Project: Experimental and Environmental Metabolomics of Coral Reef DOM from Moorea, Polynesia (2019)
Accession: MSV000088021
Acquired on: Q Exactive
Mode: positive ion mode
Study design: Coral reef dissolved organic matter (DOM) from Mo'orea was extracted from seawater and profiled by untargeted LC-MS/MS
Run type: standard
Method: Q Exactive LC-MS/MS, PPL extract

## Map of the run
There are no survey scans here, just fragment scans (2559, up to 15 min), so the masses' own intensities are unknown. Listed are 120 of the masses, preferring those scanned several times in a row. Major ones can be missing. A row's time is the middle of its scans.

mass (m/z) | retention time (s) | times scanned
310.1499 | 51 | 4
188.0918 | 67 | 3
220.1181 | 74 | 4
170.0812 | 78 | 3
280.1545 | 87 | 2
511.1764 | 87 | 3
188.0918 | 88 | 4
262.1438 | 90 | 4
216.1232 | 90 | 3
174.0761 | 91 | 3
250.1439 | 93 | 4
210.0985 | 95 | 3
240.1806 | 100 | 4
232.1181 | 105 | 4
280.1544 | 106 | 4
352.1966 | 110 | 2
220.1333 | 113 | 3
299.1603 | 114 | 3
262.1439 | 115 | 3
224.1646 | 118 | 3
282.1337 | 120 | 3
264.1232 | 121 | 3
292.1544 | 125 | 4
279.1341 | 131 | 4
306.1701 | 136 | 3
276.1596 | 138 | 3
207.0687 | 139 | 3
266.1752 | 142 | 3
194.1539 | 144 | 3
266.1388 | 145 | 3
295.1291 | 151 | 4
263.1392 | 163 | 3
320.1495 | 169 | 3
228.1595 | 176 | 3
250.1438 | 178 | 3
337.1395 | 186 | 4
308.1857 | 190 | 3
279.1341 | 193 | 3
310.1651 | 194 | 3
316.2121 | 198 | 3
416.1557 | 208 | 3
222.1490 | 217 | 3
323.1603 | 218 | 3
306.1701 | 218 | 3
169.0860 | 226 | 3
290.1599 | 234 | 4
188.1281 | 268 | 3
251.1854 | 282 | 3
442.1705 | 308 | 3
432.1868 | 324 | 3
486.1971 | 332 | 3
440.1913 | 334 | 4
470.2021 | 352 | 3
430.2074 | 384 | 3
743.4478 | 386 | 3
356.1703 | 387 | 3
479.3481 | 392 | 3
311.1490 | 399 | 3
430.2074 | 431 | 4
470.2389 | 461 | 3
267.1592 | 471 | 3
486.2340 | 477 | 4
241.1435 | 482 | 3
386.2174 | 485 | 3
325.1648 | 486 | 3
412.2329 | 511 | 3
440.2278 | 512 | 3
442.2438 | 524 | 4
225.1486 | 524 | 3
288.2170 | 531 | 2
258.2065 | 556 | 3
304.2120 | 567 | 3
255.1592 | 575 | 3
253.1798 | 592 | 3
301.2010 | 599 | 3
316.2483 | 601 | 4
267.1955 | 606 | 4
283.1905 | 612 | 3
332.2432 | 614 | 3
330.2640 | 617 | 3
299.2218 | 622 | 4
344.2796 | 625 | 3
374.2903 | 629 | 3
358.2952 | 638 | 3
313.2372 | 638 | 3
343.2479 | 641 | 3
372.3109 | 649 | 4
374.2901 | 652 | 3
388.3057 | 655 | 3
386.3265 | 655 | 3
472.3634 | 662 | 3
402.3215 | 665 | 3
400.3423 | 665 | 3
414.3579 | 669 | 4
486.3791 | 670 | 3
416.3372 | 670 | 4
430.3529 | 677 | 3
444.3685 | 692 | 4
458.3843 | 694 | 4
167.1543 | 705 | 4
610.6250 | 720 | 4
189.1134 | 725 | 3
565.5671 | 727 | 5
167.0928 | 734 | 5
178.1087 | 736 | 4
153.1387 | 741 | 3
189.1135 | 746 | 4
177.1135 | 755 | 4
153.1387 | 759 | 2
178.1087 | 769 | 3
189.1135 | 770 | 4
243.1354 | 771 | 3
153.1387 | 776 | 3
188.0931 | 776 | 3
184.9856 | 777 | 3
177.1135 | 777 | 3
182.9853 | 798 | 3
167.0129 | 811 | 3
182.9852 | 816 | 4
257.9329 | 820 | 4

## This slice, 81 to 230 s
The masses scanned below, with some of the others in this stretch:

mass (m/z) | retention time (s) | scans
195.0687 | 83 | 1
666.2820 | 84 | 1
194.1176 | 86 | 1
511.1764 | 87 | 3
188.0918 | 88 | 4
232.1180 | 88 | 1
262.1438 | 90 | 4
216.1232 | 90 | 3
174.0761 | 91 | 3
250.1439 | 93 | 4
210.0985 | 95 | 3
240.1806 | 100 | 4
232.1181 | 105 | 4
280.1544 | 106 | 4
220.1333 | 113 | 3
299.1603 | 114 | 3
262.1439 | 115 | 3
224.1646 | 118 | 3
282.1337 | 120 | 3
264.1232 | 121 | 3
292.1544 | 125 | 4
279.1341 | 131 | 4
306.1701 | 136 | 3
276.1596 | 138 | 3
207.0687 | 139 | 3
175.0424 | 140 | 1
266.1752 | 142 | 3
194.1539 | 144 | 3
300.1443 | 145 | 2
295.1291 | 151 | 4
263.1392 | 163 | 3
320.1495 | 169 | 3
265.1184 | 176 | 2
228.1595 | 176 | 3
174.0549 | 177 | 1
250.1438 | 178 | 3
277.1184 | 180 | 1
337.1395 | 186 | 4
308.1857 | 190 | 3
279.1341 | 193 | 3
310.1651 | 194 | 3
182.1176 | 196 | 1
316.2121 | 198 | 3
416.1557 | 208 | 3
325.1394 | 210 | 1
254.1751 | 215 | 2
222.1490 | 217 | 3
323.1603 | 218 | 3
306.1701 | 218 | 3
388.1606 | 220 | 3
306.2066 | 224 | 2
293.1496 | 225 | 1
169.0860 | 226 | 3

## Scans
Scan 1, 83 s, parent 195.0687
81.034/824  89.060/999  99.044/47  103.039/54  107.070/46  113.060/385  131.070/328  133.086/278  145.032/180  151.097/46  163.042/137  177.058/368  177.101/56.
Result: C7H15O4S+; most likely C7H14O4S as [M+H]+. No structure assigned. Estimated probability 0.90.
Fragment ions: m/z 81.034 C5H5O+; m/z 89.060 C4H9O2+; m/z 99.044 C5H7O2+; m/z 103.039 C4H7O3+ loss of C3H8OS; m/z 107.070 C4H11O3+ loss of C3H4OS; m/z 113.060 C6H9O2+; m/z 131.070 C6H11O3+ loss of CH4OS; m/z 133.086 C6H13O3+ loss of CH2OS; m/z 145.032 C6H9O2S+; m/z 151.097 C6H15O4+ loss of CS; m/z 163.042 C6H11O3S+ loss of CH4O; m/z 177.058 C7H13O3S+ loss of H2O

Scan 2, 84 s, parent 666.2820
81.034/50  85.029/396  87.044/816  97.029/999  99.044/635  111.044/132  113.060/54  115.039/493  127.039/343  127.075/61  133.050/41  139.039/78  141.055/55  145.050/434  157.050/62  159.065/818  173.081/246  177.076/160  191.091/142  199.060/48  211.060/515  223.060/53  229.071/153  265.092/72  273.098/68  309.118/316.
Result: C25H48NO19+; most likely C25H44O19 as [M+NH4]+. No structure assigned. Estimated probability 0.98. Likely class: Organooxygen compounds.
Fragment ions: m/z 81.034 C5H5O+; m/z 85.029 C4H5O2+; m/z 87.044 C4H7O2+; m/z 97.029 C5H5O2+; m/z 99.044 C5H7O2+; m/z 111.044 C6H7O2+; m/z 113.060 C6H9O2+; m/z 115.039 C5H7O3+; m/z 127.039 C6H7O3+; m/z 127.075 C7H11O2+; m/z 133.050 C5H9O4+; m/z 139.039 C7H7O3+; m/z 141.055 C7H9O3+; m/z 145.050 C6H9O4+; m/z 157.050 C7H9O4+; m/z 159.065 C7H11O4+; m/z 173.081 C8H13O4+; m/z 177.076 C7H13O5+; m/z 191.091 C8H15O5+; m/z 199.060 C9H11O5+; m/z 211.060 C10H11O5+; m/z 223.060 C11H11O5+; m/z 229.071 C10H13O6+; m/z 265.092 C10H17O8+; m/z 273.098 C12H17O7+; m/z 309.118 C12H21O9+

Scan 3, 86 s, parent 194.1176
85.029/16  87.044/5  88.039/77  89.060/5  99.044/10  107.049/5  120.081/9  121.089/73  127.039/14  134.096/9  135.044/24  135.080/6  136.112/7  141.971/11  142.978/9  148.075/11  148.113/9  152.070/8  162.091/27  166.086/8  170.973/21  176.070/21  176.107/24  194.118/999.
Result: Ion formula C11H16NO2+; adduct and structure open. Estimated probability 1.00.
Fragment ions: m/z 85.029 C4H5O2+; m/z 87.044 C4H7O2+; m/z 88.039 C3H6NO2+; m/z 99.044 C5H7O2+ loss of C6H9N; m/z 107.049 C7H7O+ loss of C4H9NO; m/z 120.081 C8H10N+ loss of C3H6O2; m/z 121.089 C8H11N+•; m/z 134.096 C9H12N+ loss of C2H4O2; m/z 135.044 C8H7O2+ loss of C3H9N; m/z 135.080 C9H11O+ loss of C2H5NO; m/z 136.112 C9H14N+ loss of C2H2O2; m/z 148.075 C9H10NO+ loss of C2H6O; m/z 148.113 C10H14N+ loss of CH2O2; m/z 152.070 C8H10NO2+ loss of C3H6; m/z 162.091 C10H12NO+ loss of CH4O; m/z 166.086 C9H12NO2+ loss of C2H4; m/z 176.107 C11H14NO+ loss of H2O; m/z 194.118 precursor

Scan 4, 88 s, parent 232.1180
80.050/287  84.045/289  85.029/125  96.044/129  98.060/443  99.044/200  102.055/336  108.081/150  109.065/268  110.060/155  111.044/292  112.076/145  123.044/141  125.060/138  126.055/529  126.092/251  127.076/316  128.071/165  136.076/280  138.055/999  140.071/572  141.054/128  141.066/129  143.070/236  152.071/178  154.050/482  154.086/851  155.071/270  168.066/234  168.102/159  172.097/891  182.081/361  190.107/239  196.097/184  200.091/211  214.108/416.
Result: Ion formula C10H18NO5+; adduct and structure open. Estimated probability 1.00.
Fragment ions: m/z 80.050 C5H6N+; m/z 84.045 C4H6NO+; m/z 85.029 C4H5O2+; m/z 96.044 C5H6NO+; m/z 98.060 C5H8NO+; m/z 99.044 C5H7O2+; m/z 102.055 C4H8NO2+; m/z 108.081 C7H10N+; m/z 109.065 C7H9O+; m/z 110.060 C6H8NO+; m/z 111.044 C6H7O2+; m/z 112.076 C6H10NO+; m/z 123.044 C7H7O2+; m/z 125.060 C7H9O2+; m/z 126.055 C6H8NO2+; m/z 126.092 C7H12NO+; m/z 127.076 C7H11O2+; m/z 128.071 C6H10NO2+; m/z 136.076 C8H10NO+; m/z 138.055 C7H8NO2+; m/z 140.071 C7H10NO2+ loss of C3H8O3; m/z 141.054 C7H9O3+ loss of C3H9NO2; m/z 143.070 C7H11O3+ loss of C3H7NO2; m/z 152.071 C8H10NO2+; m/z 154.050 C7H8NO3+; m/z 154.086 C8H12NO2+ loss of C2H6O3; m/z 155.071 C8H11O3+ loss of C2H7NO2; m/z 168.066 C8H10NO3+; m/z 168.102 C9H14NO2+ loss of CH2O2 + H2O; m/z 172.097 C8H14NO3+ loss of C2H4O2; m/z 182.081 C9H12NO3+; m/z 190.107 C8H16NO4+ loss of C2H2O; m/z 196.097 C10H14NO3+ loss of 2 H2O; m/z 200.091 C9H14NO4+ loss of CH4O; m/z 214.108 C10H16NO4+ loss of H2O

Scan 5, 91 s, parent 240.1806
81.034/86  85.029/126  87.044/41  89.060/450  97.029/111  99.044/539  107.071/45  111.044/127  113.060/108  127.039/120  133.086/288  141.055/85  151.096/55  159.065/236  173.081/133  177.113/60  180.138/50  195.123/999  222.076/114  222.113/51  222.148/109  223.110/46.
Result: C10H26NO5+; most likely C10H22O5 as [M+NH4]+. No structure assigned. Estimated probability 0.91.
Fragment ions: m/z 81.034 C5H5O+; m/z 85.029 C4H5O2+; m/z 87.044 C4H7O2+; m/z 89.060 C4H9O2+; m/z 97.029 C5H5O2+; m/z 99.044 C5H7O2+; m/z 107.071 C4H11O3+; m/z 111.044 C6H7O2+; m/z 113.060 C6H9O2+; m/z 151.096 C6H15O4+ loss of C4H11NO; m/z 177.113 C8H17O4+; m/z 195.123 C8H19O5+ loss of C2H7N

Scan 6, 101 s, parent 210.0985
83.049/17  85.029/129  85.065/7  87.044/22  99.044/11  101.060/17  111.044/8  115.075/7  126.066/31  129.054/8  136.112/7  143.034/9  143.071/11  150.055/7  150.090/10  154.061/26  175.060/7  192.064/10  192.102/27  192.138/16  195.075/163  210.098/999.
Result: C8H12N5O2+; most likely C8H11N5O2 as [M+H]+. No structure assigned. Estimated probability 0.95.
Fragment ions: m/z 83.049 C5H7O+; m/z 85.029 C4H5O2+; m/z 85.065 C5H9O+; m/z 87.044 C4H7O2+; m/z 99.044 C5H7O2+; m/z 101.060 C5H9O2+; m/z 126.066 C5H8N3O+ loss of C3H4N2O; m/z 154.061 C6H8N3O2+ loss of C2H4N2; m/z 195.075 C7H9N5O2+•; m/z 210.098 precursor

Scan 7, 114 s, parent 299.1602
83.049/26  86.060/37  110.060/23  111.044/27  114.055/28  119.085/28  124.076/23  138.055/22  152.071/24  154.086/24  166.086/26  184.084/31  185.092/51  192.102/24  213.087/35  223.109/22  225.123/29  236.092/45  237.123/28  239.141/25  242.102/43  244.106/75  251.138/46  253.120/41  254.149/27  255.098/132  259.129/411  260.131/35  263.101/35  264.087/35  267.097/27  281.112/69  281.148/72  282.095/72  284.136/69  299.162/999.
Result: Ion formula C14H23N2O5+; adduct and structure open. This ion alone may not settle the call. Estimated probability 0.98.
Fragment ions: m/z 83.049 C5H7O+; m/z 86.060 C4H8NO+; m/z 110.060 C6H8NO+; m/z 111.044 C6H7O2+; m/z 114.055 C5H8NO2+; m/z 119.085 C9H11+; m/z 124.076 C7H10NO+; m/z 138.055 C7H8NO2+; m/z 152.071 C8H10NO2+; m/z 154.086 C8H12NO2+; m/z 166.086 C9H12NO2+; m/z 185.092 C8H13N2O3+; m/z 192.102 C11H14NO2+; m/z 213.087 C9H13N2O4+ loss of C5H10O; m/z 225.123 C11H17N2O3+ loss of C3H6O2; m/z 236.092 C12H14NO4+; m/z 237.123 C12H17N2O3+ loss of C2H6O2; m/z 242.102 C11H16NO5+ loss of C3H7N; m/z 244.106 C10H16N2O5+•; m/z 255.098 C11H15N2O5+ loss of C3H8; m/z 259.129 C11H19N2O5+ loss of C3H4; m/z 284.136 C13H20N2O5+•; m/z 299.162 precursor

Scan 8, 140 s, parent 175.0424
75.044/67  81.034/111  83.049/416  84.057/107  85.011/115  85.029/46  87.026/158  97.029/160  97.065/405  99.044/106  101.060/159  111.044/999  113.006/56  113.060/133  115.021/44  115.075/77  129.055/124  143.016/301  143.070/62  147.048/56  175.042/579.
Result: Best ion formula, uncertain: C7H11O3S+. Estimated probability 0.81.
Fragment ions: m/z 75.044 C3H7O2+ loss of C4H4OS; m/z 81.034 C5H5O+ loss of C2H6O2S; m/z 83.049 C5H7O+ loss of C2H4O2S; m/z 85.011 C4H5S+ loss of C3H6O3; m/z 85.029 C4H5O2+ loss of C3H6OS; m/z 87.026 C4H7S+ loss of C3H4O3; m/z 97.029 C5H5O2+ loss of C2H6OS; m/z 97.065 C6H9O+ loss of CH2O2S; m/z 99.044 C5H7O2+ loss of C2H4OS; m/z 101.060 C5H9O2+ loss of C2H2OS; m/z 111.044 C6H7O2+ loss of CH4OS; m/z 113.006 C5H5OS+ loss of C2H6O2; m/z 113.060 C6H9O2+ loss of CH2OS; m/z 115.021 C5H7OS+ loss of C2H4O2; m/z 115.075 C6H11O2+ loss of COS; m/z 129.055 C6H9O3+ loss of CH2S; m/z 143.016 C6H7O2S+ loss of CH4O; m/z 143.070 C7H11O3+ loss of S; m/z 147.048 C6H11O2S+ loss of CO; m/z 175.042 precursor

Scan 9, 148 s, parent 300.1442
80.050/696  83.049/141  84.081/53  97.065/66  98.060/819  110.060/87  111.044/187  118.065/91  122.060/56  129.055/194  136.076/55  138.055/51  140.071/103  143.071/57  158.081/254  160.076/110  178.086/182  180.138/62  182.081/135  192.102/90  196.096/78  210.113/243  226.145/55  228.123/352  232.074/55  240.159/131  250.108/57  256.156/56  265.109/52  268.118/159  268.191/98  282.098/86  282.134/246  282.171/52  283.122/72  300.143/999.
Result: Ion formula C14H22NO6+; adduct and structure open. Estimated probability 0.98.
Fragment ions: m/z 80.050 C5H6N+; m/z 83.049 C5H7O+; m/z 84.081 C5H10N+; m/z 97.065 C6H9O+; m/z 98.060 C5H8NO+; m/z 110.060 C6H8NO+; m/z 111.044 C6H7O2+; m/z 118.065 C8H8N+; m/z 122.060 C7H8NO+; m/z 129.055 C6H9O3+; m/z 136.076 C8H10NO+; m/z 138.055 C7H8NO2+; m/z 140.071 C7H10NO2+; m/z 143.071 C7H11O3+; m/z 158.081 C7H12NO3+; m/z 160.076 C10H10NO+; m/z 178.086 C10H12NO2+; m/z 180.138 C11H18NO+; m/z 182.081 C9H12NO3+; m/z 192.102 C11H14NO2+; m/z 196.096 C10H14NO3+; m/z 210.113 C11H16NO3+ loss of C3H6O3; m/z 226.145 C12H20NO3+ loss of C2H2O3; m/z 228.123 C11H18NO4+ loss of C3H4O2; m/z 250.108 C13H16NO4+; m/z 268.118 C13H18NO5+ loss of CH4O; m/z 282.134 C14H20NO5+ loss of H2O; m/z 300.143 precursor

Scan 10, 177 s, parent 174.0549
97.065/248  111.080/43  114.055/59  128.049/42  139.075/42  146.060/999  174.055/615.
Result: C10H8NO2+; most likely C10H7NO2 as [M+H]+. No structure assigned. Estimated probability 0.94.
Structure candidates for C10H7NO2 [M+H]+, most likely first: 2-quinolinecarboxylic acid, O=C(O)c1ccc2ccccc2n1: 0.41; other: 0.59
Fragment ions: m/z 128.049 C9H6N+ loss of CH2O2; m/z 146.060 C9H8NO+ loss of CO; m/z 174.055 precursor

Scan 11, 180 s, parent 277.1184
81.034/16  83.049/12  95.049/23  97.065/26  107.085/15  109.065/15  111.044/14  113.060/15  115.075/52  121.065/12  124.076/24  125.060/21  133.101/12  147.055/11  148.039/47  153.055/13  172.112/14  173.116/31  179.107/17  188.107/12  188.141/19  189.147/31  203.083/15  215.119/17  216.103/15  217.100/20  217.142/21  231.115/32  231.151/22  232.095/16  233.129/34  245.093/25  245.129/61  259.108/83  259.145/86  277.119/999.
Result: Ion formula C14H17N2O4+; adduct and structure open. Estimated probability 0.99.
Fragment ions: m/z 81.034 C5H5O+; m/z 83.049 C5H7O+; m/z 95.049 C6H7O+; m/z 97.065 C6H9O+; m/z 107.085 C8H11+; m/z 109.065 C7H9O+; m/z 111.044 C6H7O2+; m/z 113.060 C6H9O2+; m/z 115.075 C6H11O2+; m/z 121.065 C8H9O+; m/z 124.076 C7H10NO+; m/z 125.060 C7H9O2+; m/z 133.101 C10H13+; m/z 147.055 C8H7N2O+; m/z 148.039 C8H6NO2+; m/z 153.055 C8H9O3+; m/z 172.112 C12H14N+; m/z 179.107 C11H15O2+ loss of C3H2N2O2; m/z 188.107 C12H14NO+ loss of C2H3NO3; m/z 215.119 C13H15N2O+ loss of CH2O3; m/z 216.103 C13H14NO2+ loss of CH3NO2; m/z 233.129 C13H17N2O2+ loss of CO2; m/z 245.093 C13H13N2O3+ loss of CH4O; m/z 259.108 C14H15N2O3+ loss of H2O; m/z 277.119 precursor

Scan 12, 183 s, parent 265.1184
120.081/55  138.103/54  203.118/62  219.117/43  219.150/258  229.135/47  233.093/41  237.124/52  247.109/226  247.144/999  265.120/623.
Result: Ion formula C13H17N2O4+; adduct and structure open.

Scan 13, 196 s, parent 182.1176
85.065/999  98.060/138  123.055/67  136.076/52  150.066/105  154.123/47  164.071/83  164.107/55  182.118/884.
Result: Ion formula C10H16NO2+; adduct and structure open. Estimated probability 1.00.
Fragment ions: m/z 85.065 C5H9O+ loss of C5H7NO; m/z 98.060 C5H8NO+ loss of C5H8O; m/z 136.076 C8H10NO+ loss of C2H6O; m/z 154.123 C9H16NO+ loss of CO; m/z 164.107 C10H14NO+ loss of H2O; m/z 182.118 precursor

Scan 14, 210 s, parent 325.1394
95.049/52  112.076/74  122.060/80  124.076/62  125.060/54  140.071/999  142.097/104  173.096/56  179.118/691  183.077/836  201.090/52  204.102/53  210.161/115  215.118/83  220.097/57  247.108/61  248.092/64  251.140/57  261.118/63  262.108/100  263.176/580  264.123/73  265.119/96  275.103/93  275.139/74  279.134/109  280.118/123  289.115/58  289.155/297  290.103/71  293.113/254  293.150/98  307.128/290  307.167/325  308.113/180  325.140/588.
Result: Ion formula C15H21N2O6+; adduct and structure open. Estimated probability 0.99.
Fragment ions: m/z 95.049 C6H7O+; m/z 112.076 C6H10NO+; m/z 122.060 C7H8NO+; m/z 124.076 C7H10NO+; m/z 125.060 C7H9O2+; m/z 140.071 C7H10NO2+; m/z 173.096 C12H13O+; m/z 179.118 C10H15N2O+; m/z 183.077 C8H11N2O3+; m/z 201.090 C13H13O2+; m/z 204.102 C12H14NO2+; m/z 215.118 C13H15N2O+; m/z 220.097 C12H14NO3+; m/z 247.108 C13H15N2O3+ loss of C2H6O3; m/z 248.092 C13H14NO4+ loss of C2H7NO2; m/z 251.140 C13H19N2O3+ loss of C2H2O3; m/z 262.108 C14H16NO4+ loss of CH5NO2; m/z 264.123 C14H18NO4+ loss of CH3NO2; m/z 265.119 C13H17N2O4+ loss of C2H4O2; m/z 275.103 C14H15N2O4+; m/z 279.134 C14H19N2O4+ loss of CH2O2; m/z 280.118 C14H18NO5+ loss of CH3NO; m/z 290.103 C15H16NO5+ loss of H2O + NH3; m/z 293.113 C14H17N2O5+ loss of CH4O; m/z 307.128 C15H19N2O5+ loss of H2O; m/z 308.113 C15H18NO6+ loss of NH3; m/z 325.140 precursor

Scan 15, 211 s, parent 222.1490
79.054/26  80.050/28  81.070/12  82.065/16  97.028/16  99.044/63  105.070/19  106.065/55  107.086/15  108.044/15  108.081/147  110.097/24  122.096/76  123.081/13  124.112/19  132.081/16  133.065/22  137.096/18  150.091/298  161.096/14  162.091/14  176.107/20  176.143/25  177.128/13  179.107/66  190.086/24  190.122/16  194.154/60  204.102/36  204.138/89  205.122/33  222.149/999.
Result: Ion formula C13H20NO2+; adduct and structure open. Estimated probability 1.00.
Fragment ions: m/z 79.054 C6H7+; m/z 80.050 C5H6N+; m/z 81.070 C6H9+; m/z 82.065 C5H8N+; m/z 97.028 C5H5O2+; m/z 99.044 C5H7O2+; m/z 105.070 C8H9+; m/z 106.065 C7H8N+; m/z 107.086 C8H11+; m/z 108.044 C6H6NO+; m/z 108.081 C7H10N+; m/z 110.097 C7H12N+; m/z 122.096 C8H12N+; m/z 123.081 C8H11O+ loss of C5H9NO; m/z 124.112 C8H14N+ loss of C5H6O2; m/z 132.081 C9H10N+ loss of C4H10O2; m/z 133.065 C9H9O+ loss of C4H11NO; m/z 137.096 C9H13O+ loss of C4H7NO; m/z 150.091 C9H12NO+ loss of C4H8O; m/z 161.096 C11H13O+ loss of C2H7NO; m/z 162.091 C10H12NO+ loss of C3H8O; m/z 176.107 C11H14NO+ loss of C2H6O; m/z 176.143 C12H18N+ loss of CH2O2; m/z 177.128 C12H17O+ loss of CH3NO; m/z 179.107 C11H15O2+ loss of C2H5N; m/z 190.122 C12H16NO+ loss of CH4O; m/z 194.154 C12H20NO+ loss of CO; m/z 204.138 C13H18NO+ loss of H2O; m/z 205.122 C13H17O2+ loss of NH3; m/z 222.149 precursor

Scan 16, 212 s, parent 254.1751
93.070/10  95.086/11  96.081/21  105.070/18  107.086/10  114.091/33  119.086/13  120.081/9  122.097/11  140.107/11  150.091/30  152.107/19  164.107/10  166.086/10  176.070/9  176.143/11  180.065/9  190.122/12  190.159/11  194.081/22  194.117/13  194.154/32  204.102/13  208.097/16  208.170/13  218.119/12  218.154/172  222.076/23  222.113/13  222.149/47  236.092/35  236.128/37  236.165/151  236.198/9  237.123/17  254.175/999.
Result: Ion formula C14H24NO3+; adduct and structure open. Estimated probability 0.99.
Fragment ions: m/z 93.070 C7H9+; m/z 95.086 C7H11+; m/z 96.081 C6H10N+; m/z 105.070 C8H9+; m/z 107.086 C8H11+; m/z 114.091 C6H12NO+; m/z 119.086 C9H11+; m/z 120.081 C8H10N+; m/z 122.097 C8H12N+; m/z 140.107 C8H14NO+; m/z 150.091 C9H12NO+; m/z 152.107 C9H14NO+; m/z 164.107 C10H14NO+ loss of C4H10O2; m/z 166.086 C9H12NO2+ loss of C5H12O; m/z 176.143 C12H18N+ loss of C2H6O3; m/z 190.122 C12H16NO+; m/z 190.159 C13H20N+ loss of CH2O2 + H2O; m/z 194.117 C11H16NO2+ loss of C3H8O; m/z 194.154 C12H20NO+ loss of C2H4O2; m/z 208.170 C13H22NO+ loss of CH2O2; m/z 218.154 C14H20NO+ loss of 2 H2O; m/z 222.149 C13H20NO2+ loss of CH4O; m/z 236.165 C14H22NO2+ loss of H2O; m/z 254.175 precursor

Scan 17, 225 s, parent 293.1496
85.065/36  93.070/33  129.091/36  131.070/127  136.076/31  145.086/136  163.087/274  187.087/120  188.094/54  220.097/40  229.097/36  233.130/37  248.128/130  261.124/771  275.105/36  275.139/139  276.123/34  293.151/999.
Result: Ion formula C15H21N2O4+; adduct and structure open. Estimated probability 0.99.
Fragment ions: m/z 85.065 C5H9O+; m/z 93.070 C7H9+; m/z 129.091 C7H13O2+; m/z 131.070 C6H11O3+; m/z 136.076 C8H10NO+; m/z 145.086 C7H13O3+; m/z 163.087 C9H11N2O+; m/z 187.087 C11H11N2O+; m/z 220.097 C12H14NO3+ loss of C3H7NO; m/z 229.097 C13H13N2O2+; m/z 248.128 C14H18NO3+ loss of CH3NO; m/z 261.124 C14H17N2O3+ loss of CH4O; m/z 275.139 C15H19N2O3+ loss of H2O; m/z 276.123 C15H18NO4+ loss of NH3; m/z 293.151 precursor

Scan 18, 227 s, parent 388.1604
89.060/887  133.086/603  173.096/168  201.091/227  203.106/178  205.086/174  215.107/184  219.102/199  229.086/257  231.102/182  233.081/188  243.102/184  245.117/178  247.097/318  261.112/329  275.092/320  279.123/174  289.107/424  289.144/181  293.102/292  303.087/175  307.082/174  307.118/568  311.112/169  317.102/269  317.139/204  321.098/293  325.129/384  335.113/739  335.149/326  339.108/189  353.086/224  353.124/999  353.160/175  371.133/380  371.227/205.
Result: C17H26NO9+; most likely C17H22O9 as [M+NH4]+. No structure assigned. Estimated probability 0.97.
Fragment ions: m/z 89.060 C4H9O2+; m/z 133.086 C6H13O3+; m/z 173.096 C12H13O+; m/z 201.091 C13H13O2+; m/z 203.106 C13H15O2+; m/z 205.086 C12H13O3+; m/z 215.107 C14H15O2+; m/z 219.102 C13H15O3+; m/z 229.086 C14H13O3+; m/z 231.102 C14H15O3+; m/z 243.102 C15H15O3+; m/z 245.117 C15H17O3+; m/z 247.097 C14H15O4+; m/z 261.112 C15H17O4+; m/z 275.092 C15H15O5+; m/z 279.123 C15H19O5+; m/z 289.107 C16H17O5+; m/z 293.102 C15H17O6+; m/z 303.087 C16H15O6+; m/z 307.082 C15H15O7+; m/z 307.118 C16H19O6+; m/z 311.112 C15H19O7+ loss of C2H7NO2; m/z 317.102 C17H17O6+; m/z 321.098 C16H17O7+; m/z 325.129 C16H21O7+ loss of CH5NO2; m/z 335.113 C17H19O7+ loss of 2 H2O + NH3; m/z 339.108 C16H19O8+; m/z 353.124 C17H21O8+ loss of H2O + NH3; m/z 371.133 C17H23O9+ loss of NH3

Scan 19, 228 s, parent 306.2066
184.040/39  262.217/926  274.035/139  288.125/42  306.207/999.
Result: Ion formula C18H28NO3+; adduct and structure open. Estimated probability 0.91.
Fragment ions: m/z 262.217 C17H28NO+ loss of CO2; m/z 306.207 precursor

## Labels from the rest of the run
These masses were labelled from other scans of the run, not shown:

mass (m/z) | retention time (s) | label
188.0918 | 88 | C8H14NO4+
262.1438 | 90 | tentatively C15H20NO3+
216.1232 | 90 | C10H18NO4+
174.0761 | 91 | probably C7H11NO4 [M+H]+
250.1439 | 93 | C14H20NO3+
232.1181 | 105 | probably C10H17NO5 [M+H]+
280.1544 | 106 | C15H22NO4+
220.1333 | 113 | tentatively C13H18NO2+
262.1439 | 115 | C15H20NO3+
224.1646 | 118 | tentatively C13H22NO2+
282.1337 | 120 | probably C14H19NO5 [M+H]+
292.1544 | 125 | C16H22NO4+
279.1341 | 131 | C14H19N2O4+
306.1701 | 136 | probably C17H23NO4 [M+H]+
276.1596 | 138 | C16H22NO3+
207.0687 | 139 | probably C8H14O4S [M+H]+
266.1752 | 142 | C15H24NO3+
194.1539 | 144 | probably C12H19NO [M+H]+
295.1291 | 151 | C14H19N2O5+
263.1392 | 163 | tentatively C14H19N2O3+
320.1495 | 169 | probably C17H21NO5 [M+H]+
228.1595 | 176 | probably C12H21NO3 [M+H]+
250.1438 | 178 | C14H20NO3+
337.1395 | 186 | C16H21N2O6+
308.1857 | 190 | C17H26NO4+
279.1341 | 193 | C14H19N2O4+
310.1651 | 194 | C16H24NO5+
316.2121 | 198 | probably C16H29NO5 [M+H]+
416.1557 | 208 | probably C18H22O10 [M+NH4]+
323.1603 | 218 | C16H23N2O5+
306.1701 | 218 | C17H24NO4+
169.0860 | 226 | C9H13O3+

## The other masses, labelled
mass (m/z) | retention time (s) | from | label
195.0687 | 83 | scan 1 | probably C7H14O4S [M+H]+
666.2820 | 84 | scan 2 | probably C25H44O19 [M+NH4]+
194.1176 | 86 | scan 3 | C11H16NO2+
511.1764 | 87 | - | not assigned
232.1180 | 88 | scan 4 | C10H18NO5+
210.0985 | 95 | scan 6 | probably C8H11N5O2 [M+H]+
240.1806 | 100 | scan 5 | probably C10H22O5 [M+NH4]+
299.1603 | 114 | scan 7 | probably C14H23N2O5+
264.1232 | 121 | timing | probably [M+H-H2O]+ of the molecule that gives 282.1337 (C14H19NO5)
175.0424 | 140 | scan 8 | tentatively C7H11O3S+
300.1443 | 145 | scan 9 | C14H22NO6+
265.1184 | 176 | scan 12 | probably C13H17N2O4+
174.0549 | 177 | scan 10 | probably C10H7NO2 [M+H]+
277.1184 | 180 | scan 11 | C14H17N2O4+
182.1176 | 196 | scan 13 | C10H16NO2+
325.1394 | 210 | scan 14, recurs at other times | C15H21N2O6+ (perhaps background, or a peak's tail)
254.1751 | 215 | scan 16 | C14H24NO3+
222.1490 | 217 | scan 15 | C13H20NO2+
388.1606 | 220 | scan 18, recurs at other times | probably C17H22O9 [M+NH4]+ (perhaps background, or a peak's tail)
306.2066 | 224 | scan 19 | C18H28NO3+
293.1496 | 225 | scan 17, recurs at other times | C15H21N2O4+ (perhaps background, or a peak's tail)

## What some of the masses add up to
- At 120 s, 2 masses probably come from one molecule, C14H19NO5: 282.1337 [M+H]+ and 264.1232 [M+H-H2O]+.